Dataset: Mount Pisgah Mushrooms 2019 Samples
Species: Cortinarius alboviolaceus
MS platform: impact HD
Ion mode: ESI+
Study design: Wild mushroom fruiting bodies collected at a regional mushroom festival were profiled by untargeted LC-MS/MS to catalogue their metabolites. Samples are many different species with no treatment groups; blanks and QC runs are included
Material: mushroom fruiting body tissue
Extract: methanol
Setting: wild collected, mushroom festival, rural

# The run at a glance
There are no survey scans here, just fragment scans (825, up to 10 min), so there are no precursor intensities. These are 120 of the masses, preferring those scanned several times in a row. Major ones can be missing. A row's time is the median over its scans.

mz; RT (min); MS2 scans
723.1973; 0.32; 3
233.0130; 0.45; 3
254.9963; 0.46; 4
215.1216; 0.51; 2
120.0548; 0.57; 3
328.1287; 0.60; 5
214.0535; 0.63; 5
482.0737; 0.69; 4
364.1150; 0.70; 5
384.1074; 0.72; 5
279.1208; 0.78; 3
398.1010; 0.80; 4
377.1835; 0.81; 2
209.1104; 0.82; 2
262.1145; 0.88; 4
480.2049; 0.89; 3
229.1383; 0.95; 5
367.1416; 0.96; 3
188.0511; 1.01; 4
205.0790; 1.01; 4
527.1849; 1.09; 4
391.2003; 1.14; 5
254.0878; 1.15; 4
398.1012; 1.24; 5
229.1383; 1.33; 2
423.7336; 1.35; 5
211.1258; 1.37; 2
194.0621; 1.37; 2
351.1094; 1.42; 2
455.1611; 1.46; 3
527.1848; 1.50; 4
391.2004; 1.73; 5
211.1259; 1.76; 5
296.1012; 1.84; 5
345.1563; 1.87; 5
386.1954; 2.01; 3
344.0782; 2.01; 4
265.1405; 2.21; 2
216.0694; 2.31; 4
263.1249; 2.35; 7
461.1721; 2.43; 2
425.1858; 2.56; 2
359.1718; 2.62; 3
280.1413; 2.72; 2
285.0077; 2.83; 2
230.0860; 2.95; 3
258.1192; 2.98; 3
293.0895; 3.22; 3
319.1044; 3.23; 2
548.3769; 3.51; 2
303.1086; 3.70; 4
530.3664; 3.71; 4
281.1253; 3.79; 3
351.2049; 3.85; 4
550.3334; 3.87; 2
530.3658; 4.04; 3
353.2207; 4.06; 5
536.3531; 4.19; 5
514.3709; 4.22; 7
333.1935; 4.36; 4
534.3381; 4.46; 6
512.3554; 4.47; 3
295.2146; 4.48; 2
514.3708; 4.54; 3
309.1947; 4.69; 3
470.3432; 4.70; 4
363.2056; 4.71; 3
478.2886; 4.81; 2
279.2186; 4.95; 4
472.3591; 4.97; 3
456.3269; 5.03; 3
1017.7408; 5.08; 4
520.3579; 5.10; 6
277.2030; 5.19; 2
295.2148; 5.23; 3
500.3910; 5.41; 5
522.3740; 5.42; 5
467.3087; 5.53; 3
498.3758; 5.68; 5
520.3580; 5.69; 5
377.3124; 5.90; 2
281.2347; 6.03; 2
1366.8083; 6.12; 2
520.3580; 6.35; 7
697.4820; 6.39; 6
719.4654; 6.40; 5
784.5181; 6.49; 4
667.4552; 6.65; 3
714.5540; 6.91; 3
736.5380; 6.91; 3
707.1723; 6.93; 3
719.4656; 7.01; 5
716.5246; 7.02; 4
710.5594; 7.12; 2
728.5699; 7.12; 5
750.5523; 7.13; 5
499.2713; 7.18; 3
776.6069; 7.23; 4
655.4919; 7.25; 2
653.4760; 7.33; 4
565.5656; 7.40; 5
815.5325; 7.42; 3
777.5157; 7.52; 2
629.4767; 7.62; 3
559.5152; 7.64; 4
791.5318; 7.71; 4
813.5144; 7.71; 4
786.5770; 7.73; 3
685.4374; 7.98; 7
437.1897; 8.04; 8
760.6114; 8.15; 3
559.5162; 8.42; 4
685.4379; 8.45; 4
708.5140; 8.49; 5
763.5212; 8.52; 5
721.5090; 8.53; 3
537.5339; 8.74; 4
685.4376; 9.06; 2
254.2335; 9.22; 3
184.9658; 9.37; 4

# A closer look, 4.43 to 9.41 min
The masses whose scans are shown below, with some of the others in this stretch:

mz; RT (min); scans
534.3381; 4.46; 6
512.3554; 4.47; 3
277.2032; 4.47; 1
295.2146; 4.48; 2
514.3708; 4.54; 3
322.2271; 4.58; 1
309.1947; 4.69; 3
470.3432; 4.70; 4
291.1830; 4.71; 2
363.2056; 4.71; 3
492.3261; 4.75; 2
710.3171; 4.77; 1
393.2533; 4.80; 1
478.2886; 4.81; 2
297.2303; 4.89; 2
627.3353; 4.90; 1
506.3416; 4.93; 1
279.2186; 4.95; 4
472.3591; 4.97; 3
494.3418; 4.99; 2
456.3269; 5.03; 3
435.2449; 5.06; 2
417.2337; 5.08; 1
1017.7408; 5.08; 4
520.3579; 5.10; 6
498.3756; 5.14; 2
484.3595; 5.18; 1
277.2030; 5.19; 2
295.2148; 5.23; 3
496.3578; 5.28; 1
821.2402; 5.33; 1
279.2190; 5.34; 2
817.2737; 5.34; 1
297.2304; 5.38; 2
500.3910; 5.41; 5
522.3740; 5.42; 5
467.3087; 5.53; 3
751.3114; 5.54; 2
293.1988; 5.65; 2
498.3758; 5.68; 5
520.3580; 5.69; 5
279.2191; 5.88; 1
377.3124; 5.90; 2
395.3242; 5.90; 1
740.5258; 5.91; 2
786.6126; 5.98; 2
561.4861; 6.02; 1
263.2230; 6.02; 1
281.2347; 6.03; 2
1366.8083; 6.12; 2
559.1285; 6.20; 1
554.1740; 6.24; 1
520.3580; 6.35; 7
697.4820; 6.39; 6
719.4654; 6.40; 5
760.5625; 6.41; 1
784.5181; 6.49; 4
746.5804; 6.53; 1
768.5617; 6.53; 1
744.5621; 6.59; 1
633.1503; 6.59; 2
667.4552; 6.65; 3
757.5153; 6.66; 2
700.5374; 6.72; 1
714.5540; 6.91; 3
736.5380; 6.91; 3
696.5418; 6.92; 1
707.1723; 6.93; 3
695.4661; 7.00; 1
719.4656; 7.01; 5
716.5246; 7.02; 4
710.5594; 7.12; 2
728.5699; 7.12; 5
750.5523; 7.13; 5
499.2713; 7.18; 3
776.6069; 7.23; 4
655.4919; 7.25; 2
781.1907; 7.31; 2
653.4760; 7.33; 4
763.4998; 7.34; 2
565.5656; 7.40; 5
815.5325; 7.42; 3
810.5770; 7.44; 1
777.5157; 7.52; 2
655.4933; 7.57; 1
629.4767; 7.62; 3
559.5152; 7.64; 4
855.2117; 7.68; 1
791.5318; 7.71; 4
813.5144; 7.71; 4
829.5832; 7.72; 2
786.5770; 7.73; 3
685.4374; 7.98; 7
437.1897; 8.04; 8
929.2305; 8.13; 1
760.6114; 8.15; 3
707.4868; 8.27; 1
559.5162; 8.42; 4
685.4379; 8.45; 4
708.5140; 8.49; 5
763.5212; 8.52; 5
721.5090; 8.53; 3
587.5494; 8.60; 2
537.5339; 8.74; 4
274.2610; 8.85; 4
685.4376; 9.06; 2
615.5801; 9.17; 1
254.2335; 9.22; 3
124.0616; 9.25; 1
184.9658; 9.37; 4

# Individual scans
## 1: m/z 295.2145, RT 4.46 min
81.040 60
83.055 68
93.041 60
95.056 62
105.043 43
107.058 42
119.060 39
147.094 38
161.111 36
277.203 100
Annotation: Mass differences fit H2O to 277.203. By mass alone: 119.060 C7H7N2+.

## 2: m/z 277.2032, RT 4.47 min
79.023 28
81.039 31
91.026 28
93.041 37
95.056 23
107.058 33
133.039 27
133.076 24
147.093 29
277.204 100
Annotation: By mass alone: 133.076 C8H9N2+.

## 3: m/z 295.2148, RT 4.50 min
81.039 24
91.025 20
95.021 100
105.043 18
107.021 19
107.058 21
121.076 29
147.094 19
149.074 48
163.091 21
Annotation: By mass alone: 121.076 C7H9N2+.

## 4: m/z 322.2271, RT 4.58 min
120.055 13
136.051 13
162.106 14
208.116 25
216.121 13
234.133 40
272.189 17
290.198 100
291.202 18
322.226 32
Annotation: By mass alone: 120.055 C6H6N3+.

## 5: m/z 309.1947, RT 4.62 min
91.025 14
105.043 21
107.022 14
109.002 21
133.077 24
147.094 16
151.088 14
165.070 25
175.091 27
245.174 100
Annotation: No annotation.

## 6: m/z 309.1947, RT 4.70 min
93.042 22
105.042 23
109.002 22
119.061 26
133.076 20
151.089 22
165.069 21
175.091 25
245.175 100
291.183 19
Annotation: Mass differences fit H2O to 291.183. By mass alone: 133.076 C8H9N2+, 119.061 C7H7N2+.

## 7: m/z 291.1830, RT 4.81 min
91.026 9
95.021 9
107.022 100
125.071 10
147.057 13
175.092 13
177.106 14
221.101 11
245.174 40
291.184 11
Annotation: By mass alone: 125.071 C6H9N2O+.

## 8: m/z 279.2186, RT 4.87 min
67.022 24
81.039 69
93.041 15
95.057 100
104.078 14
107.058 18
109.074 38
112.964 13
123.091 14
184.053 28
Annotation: Unknown.

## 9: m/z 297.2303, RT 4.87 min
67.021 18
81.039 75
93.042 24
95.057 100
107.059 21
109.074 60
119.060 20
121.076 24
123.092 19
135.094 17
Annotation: By mass alone: 123.092 C7H11N2+, 121.076 C7H9N2+, 119.060 C7H7N2+.

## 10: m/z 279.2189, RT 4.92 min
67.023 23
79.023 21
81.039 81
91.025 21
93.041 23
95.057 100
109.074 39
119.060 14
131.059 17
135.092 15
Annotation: By mass alone: 119.060 C7H7N2+.

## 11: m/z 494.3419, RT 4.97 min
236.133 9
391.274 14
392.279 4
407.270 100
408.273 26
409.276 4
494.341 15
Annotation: Ranked ion formulas (unconfirmed): C28H49NO4P+ 0.19.

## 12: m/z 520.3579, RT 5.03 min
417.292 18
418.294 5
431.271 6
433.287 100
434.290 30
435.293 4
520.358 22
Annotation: Ranked ion formulas (unconfirmed): C29H50N3O3S+ 0.16.

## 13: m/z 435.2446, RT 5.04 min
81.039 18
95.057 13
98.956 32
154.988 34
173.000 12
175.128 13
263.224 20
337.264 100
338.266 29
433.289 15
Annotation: No confident match or formula.

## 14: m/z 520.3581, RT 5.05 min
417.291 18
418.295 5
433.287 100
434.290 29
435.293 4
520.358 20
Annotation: Ranked ion formulas (unconfirmed): C29H50N3O3S+ 0.15.

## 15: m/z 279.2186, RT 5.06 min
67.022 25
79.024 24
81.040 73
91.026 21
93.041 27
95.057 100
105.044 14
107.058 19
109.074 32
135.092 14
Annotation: By mass alone: 135.092 C8H11N2+, 105.044 C6H5N2+.

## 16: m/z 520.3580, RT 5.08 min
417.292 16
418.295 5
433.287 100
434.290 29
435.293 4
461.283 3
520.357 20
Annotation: Ranked ion formulas (unconfirmed): C29H50N3O3S+ 0.15.

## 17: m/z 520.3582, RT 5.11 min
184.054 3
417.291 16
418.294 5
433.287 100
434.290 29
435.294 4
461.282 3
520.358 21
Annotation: Ranked ion formulas (unconfirmed): C29H50N3O3S+ 0.21.

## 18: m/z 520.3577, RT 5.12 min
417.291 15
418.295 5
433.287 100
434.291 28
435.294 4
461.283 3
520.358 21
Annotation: Ranked ion formulas (unconfirmed): C29H50N3O3S+ 0.15.

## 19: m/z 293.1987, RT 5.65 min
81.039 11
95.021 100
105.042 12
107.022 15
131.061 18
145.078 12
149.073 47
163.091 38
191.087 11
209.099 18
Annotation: Not annotated.

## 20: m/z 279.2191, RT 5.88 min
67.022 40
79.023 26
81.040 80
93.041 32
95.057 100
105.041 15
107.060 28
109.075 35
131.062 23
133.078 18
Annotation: By mass alone: 107.060 C6H7N2+.

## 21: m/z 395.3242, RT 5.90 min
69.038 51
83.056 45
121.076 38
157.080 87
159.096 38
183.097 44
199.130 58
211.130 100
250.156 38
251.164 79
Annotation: By mass alone: 121.076 C7H9N2+.

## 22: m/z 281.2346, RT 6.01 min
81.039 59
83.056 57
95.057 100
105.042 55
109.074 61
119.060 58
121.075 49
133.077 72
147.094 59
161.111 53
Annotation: By mass alone: 121.075 C7H9N2+.

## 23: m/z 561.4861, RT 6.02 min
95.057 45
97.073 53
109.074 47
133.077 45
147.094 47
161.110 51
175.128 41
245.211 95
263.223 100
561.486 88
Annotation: No confident match or formula.

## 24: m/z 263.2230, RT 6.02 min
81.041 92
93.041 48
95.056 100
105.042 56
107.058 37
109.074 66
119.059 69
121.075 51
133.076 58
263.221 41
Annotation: Ion formula probably C14H31O4+. Possibly formed in the source. Much of the strong signal is not assigned to this ion.

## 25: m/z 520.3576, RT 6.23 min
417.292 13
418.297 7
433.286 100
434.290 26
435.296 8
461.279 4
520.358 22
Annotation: Ranked ion formulas (unconfirmed): C29H50N3O3S+ 0.14.

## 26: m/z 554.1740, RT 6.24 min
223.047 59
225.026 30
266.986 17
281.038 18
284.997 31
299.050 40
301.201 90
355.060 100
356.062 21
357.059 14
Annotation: Unknown.

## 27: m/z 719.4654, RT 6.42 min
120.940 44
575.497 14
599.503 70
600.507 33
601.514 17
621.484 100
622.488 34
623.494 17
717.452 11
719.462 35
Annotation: Ion formula probably C39H69NaO8P+.

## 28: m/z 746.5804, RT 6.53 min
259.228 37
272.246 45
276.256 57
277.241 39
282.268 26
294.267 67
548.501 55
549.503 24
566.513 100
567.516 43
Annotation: Mass differences fit C6H12O6 to 566.513. A weak lead: HexCer 35:1;O4, C41H79NO10, [M+H]+.

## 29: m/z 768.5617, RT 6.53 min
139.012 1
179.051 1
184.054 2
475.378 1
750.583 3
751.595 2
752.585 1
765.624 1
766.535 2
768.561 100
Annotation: Appears at about the same time as scan 28, and together they fit one molecule, C41H79NO10, as [M+H]+ there and [M+Na]+ here. Without that clue: Ion formula probably C43H78NO10+. A better scan would help confirm this.

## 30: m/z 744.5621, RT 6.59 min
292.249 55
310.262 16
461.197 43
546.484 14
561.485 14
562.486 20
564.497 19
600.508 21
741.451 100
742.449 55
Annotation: Mass differences fit C6H12O6 to 564.497. Ion formula probably C41H78NO10+. Much of the strong signal is not assigned to this ion.

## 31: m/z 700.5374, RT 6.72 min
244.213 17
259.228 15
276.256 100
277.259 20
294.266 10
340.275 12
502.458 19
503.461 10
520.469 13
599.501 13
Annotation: Ion formula probably C39H74NO9+.

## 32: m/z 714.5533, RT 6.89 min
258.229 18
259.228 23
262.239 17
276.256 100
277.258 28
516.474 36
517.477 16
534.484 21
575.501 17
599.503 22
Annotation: Ion formula probably C40H76NO9+.

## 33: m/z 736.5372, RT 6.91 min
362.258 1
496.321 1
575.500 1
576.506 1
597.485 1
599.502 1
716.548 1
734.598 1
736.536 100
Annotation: A weak lead: HexCer 34:2;O3, C40H75NO9, [M+Na]+. This ion alone may not settle the call.

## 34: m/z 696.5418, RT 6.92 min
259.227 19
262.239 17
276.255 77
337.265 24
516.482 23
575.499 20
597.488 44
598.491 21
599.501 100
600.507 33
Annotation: Ion formula probably C40H74NO8+. This ion alone may not settle the call.

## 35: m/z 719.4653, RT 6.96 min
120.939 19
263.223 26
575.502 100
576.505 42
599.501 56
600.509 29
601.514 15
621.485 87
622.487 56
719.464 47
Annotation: Mass differences fit H3PO4 to 621.485. Likely formula C39H69O8P ([M+Na]+, ion C39H69NaO8P+). Likely class: Glycerophospholipids. A better scan would help confirm this.

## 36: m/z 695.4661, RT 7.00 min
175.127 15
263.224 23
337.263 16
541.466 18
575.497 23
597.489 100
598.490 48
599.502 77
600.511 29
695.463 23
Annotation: Mass differences fit H3PO4 to 597.489. Composition C37H69NaO8P+; not identified further. A better scan would help confirm this.

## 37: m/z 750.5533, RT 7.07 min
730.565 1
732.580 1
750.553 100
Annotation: Composition C41H77NNaO9+; not identified further. A better scan would help confirm this.

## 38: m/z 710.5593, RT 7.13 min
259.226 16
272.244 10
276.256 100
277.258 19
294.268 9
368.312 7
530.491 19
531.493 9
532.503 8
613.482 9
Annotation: Ion formula probably C41H76NO8+. A better scan would help confirm this. Much of the strong signal is not assigned to this ion.

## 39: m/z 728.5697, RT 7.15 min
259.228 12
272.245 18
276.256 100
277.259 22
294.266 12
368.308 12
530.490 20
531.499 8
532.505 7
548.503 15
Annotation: Mass differences fit C6H12O6 to 548.503. Ion formula probably C41H78NO9+. A better scan would help confirm this. Much of the strong signal is not assigned to this ion.

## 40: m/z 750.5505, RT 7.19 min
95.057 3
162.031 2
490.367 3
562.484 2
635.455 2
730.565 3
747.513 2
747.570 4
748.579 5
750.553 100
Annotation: Ion formula probably C43H76NO9+. A better scan would help confirm this.

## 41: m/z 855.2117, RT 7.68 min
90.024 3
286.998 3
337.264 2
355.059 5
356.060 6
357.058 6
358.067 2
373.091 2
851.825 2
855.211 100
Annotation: Ion formula probably C42H40NaO18+.

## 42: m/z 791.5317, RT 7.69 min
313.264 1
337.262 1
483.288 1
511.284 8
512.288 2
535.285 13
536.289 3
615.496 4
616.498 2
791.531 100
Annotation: Mass differences fit C6H8O6 to 615.496. Ion formula probably C45H75O11+. This ion alone may not settle the call.

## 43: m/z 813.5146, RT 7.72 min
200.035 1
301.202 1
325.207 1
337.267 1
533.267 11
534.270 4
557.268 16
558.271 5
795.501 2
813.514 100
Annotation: Mass differences fit H2O to 795.501. Ion formula probably C45H74NaO11+. A better scan would help confirm this.

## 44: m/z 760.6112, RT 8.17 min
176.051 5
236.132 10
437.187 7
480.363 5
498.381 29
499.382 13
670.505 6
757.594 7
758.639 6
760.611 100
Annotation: Ion formula probably C46H82NO7+. A better scan would help confirm this.

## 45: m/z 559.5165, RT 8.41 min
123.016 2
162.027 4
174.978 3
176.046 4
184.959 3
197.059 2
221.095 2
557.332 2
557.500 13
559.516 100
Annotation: Reads as inorganic or metal-containing ion. A better scan would help confirm this.

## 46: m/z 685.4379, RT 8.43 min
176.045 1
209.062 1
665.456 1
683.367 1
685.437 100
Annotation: Composition C42H63NaO4P+; not identified further. This ion alone may not settle the call.

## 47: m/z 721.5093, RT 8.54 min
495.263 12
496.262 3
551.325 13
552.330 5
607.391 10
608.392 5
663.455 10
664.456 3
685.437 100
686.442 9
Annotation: Ion formula probably C44H70N2O4P+. This ion alone may not settle the call. Much of the strong signal is not assigned to this ion.

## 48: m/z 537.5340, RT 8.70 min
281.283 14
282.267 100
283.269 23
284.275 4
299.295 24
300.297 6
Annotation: Ranked ion formulas (unconfirmed): C34H69N2O2+ 0.10.

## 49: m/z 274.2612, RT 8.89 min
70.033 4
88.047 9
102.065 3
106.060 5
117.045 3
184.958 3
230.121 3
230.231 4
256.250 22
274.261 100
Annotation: Mass differences fit H2O to 256.250.

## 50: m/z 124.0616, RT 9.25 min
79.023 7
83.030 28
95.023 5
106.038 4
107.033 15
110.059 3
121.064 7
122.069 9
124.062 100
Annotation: By mass alone: 107.033 C3H7O4+, 95.023 C4H3N2O+.

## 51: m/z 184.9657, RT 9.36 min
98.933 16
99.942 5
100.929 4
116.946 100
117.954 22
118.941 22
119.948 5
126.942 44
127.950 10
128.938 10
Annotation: Reads as inorganic or metal-containing ion.

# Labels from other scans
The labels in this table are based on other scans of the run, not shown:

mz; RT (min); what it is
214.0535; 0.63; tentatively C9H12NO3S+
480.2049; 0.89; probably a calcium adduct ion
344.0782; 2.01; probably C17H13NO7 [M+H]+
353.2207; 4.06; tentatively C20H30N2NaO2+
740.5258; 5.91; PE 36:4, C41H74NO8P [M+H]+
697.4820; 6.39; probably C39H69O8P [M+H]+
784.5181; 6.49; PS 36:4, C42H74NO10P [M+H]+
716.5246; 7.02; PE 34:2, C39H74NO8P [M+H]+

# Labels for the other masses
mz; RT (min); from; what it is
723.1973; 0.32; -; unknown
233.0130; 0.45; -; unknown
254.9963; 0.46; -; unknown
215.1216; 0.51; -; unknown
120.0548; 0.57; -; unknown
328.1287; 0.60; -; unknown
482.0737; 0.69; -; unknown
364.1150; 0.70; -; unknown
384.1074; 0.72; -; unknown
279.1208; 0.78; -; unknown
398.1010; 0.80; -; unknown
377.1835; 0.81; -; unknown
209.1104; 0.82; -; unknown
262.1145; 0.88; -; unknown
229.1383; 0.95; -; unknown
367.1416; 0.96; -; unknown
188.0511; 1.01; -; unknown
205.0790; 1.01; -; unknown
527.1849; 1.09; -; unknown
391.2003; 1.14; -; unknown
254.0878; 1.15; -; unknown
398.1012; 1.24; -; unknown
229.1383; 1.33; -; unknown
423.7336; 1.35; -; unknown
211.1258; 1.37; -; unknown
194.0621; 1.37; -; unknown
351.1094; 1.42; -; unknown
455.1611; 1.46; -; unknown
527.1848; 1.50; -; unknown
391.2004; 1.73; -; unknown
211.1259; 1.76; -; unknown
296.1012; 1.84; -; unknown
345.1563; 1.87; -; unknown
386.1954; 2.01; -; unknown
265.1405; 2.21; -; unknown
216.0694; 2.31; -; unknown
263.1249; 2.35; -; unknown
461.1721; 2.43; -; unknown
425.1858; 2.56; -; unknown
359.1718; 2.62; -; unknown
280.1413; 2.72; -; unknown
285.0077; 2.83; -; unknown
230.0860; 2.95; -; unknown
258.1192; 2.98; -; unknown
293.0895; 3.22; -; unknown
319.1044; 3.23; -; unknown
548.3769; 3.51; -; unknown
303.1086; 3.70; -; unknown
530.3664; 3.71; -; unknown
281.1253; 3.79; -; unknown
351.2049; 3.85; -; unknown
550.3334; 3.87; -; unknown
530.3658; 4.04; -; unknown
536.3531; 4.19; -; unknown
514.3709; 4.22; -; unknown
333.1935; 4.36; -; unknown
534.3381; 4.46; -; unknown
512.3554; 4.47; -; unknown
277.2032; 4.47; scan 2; unknown
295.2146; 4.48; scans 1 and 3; unknown
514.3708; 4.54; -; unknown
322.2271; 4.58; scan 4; unknown
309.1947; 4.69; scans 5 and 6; unknown
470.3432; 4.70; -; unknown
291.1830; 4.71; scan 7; unknown
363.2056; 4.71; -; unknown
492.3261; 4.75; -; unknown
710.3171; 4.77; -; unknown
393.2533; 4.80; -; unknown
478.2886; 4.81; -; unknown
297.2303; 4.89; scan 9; unknown
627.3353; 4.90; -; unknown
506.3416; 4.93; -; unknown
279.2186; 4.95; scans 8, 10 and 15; unknown
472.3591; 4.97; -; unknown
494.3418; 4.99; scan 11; unknown
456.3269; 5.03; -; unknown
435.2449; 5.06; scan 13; unknown
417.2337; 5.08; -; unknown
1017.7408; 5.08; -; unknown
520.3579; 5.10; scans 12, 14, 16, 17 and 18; unknown
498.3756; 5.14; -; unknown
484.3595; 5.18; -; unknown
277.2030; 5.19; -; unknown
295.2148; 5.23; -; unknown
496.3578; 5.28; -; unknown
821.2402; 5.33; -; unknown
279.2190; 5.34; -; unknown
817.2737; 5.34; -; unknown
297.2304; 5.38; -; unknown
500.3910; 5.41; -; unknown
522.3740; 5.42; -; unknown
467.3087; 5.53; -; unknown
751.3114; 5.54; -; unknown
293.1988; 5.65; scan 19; unknown
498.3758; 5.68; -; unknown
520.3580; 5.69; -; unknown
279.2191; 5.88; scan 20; unknown
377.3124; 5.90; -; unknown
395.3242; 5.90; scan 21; unknown
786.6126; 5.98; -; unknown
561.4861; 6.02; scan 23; unknown
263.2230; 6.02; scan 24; tentatively C14H31O4+ (the spectrum may be mixed)
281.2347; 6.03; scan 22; unknown
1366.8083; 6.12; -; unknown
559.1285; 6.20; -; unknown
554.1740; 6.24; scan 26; unknown
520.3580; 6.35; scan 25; unknown
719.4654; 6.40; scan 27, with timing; probably [M+Na]+ of the molecule that gives 697.4820 (C39H69O8P)
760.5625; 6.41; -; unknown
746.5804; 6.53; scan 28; tentatively HexCer 35:1;O4, C41H79NO10 [M+H]+
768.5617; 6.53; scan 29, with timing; tentatively C43H78NO10+, though it may just be [M+Na]+ of the molecule that gives 746.5804 (tentatively HexCer 35:1;O4)
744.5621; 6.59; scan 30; tentatively C41H78NO10+ (the spectrum may be mixed)
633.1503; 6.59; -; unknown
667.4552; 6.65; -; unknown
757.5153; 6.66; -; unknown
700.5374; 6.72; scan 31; tentatively C39H74NO9+
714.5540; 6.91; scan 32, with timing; probably [M+H]+ of the molecule that gives 736.5380 (tentatively HexCer 34:2;O3)
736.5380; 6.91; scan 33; tentatively HexCer 34:2;O3, C40H75NO9 [M+Na]+
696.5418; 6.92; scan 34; tentatively C40H74NO8+
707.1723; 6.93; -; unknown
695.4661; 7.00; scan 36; probably C37H69NaO8P+
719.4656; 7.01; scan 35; probably C39H69O8P [M+Na]+
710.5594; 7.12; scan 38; tentatively C41H76NO8+ (the spectrum may be mixed)
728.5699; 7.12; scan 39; tentatively C41H78NO9+ (the spectrum may be mixed)
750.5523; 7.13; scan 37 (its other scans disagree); probably C41H77NNaO9+
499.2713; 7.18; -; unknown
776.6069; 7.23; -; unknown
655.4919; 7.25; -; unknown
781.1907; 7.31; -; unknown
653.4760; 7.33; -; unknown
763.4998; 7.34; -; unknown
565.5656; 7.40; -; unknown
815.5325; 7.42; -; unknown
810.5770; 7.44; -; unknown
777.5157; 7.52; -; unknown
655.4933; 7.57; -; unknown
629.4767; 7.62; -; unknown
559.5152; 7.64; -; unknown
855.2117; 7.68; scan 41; tentatively C42H40NaO18+
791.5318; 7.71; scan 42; tentatively C45H75O11+
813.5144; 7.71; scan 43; tentatively C45H74NaO11+
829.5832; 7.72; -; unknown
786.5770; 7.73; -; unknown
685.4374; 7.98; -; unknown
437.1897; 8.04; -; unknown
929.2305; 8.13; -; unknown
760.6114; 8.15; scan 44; tentatively C46H82NO7+
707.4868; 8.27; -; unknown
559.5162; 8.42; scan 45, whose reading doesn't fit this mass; unknown
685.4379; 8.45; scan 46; probably C42H63NaO4P+
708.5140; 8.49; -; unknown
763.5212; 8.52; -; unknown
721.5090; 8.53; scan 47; tentatively C44H70N2O4P+ (the spectrum may be mixed)
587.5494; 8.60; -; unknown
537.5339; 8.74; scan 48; unknown
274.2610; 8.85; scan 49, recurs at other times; unknown (perhaps background, or a peak's tail)
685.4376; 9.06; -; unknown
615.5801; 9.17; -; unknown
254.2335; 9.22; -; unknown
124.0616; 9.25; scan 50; unknown
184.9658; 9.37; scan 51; probably an inorganic or metal-containing ion

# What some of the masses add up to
- At 6.39 min, 2 masses probably come from one molecule, C39H69O8P: 697.4820 [M+H]+ and 719.4654 [M+Na]+.
- At 6.91 min, 2 masses probably come from one molecule, tentatively HexCer 34:2;O3 (C40H75NO9): 736.5380 [M+Na]+ and 714.5540 [M+H]+.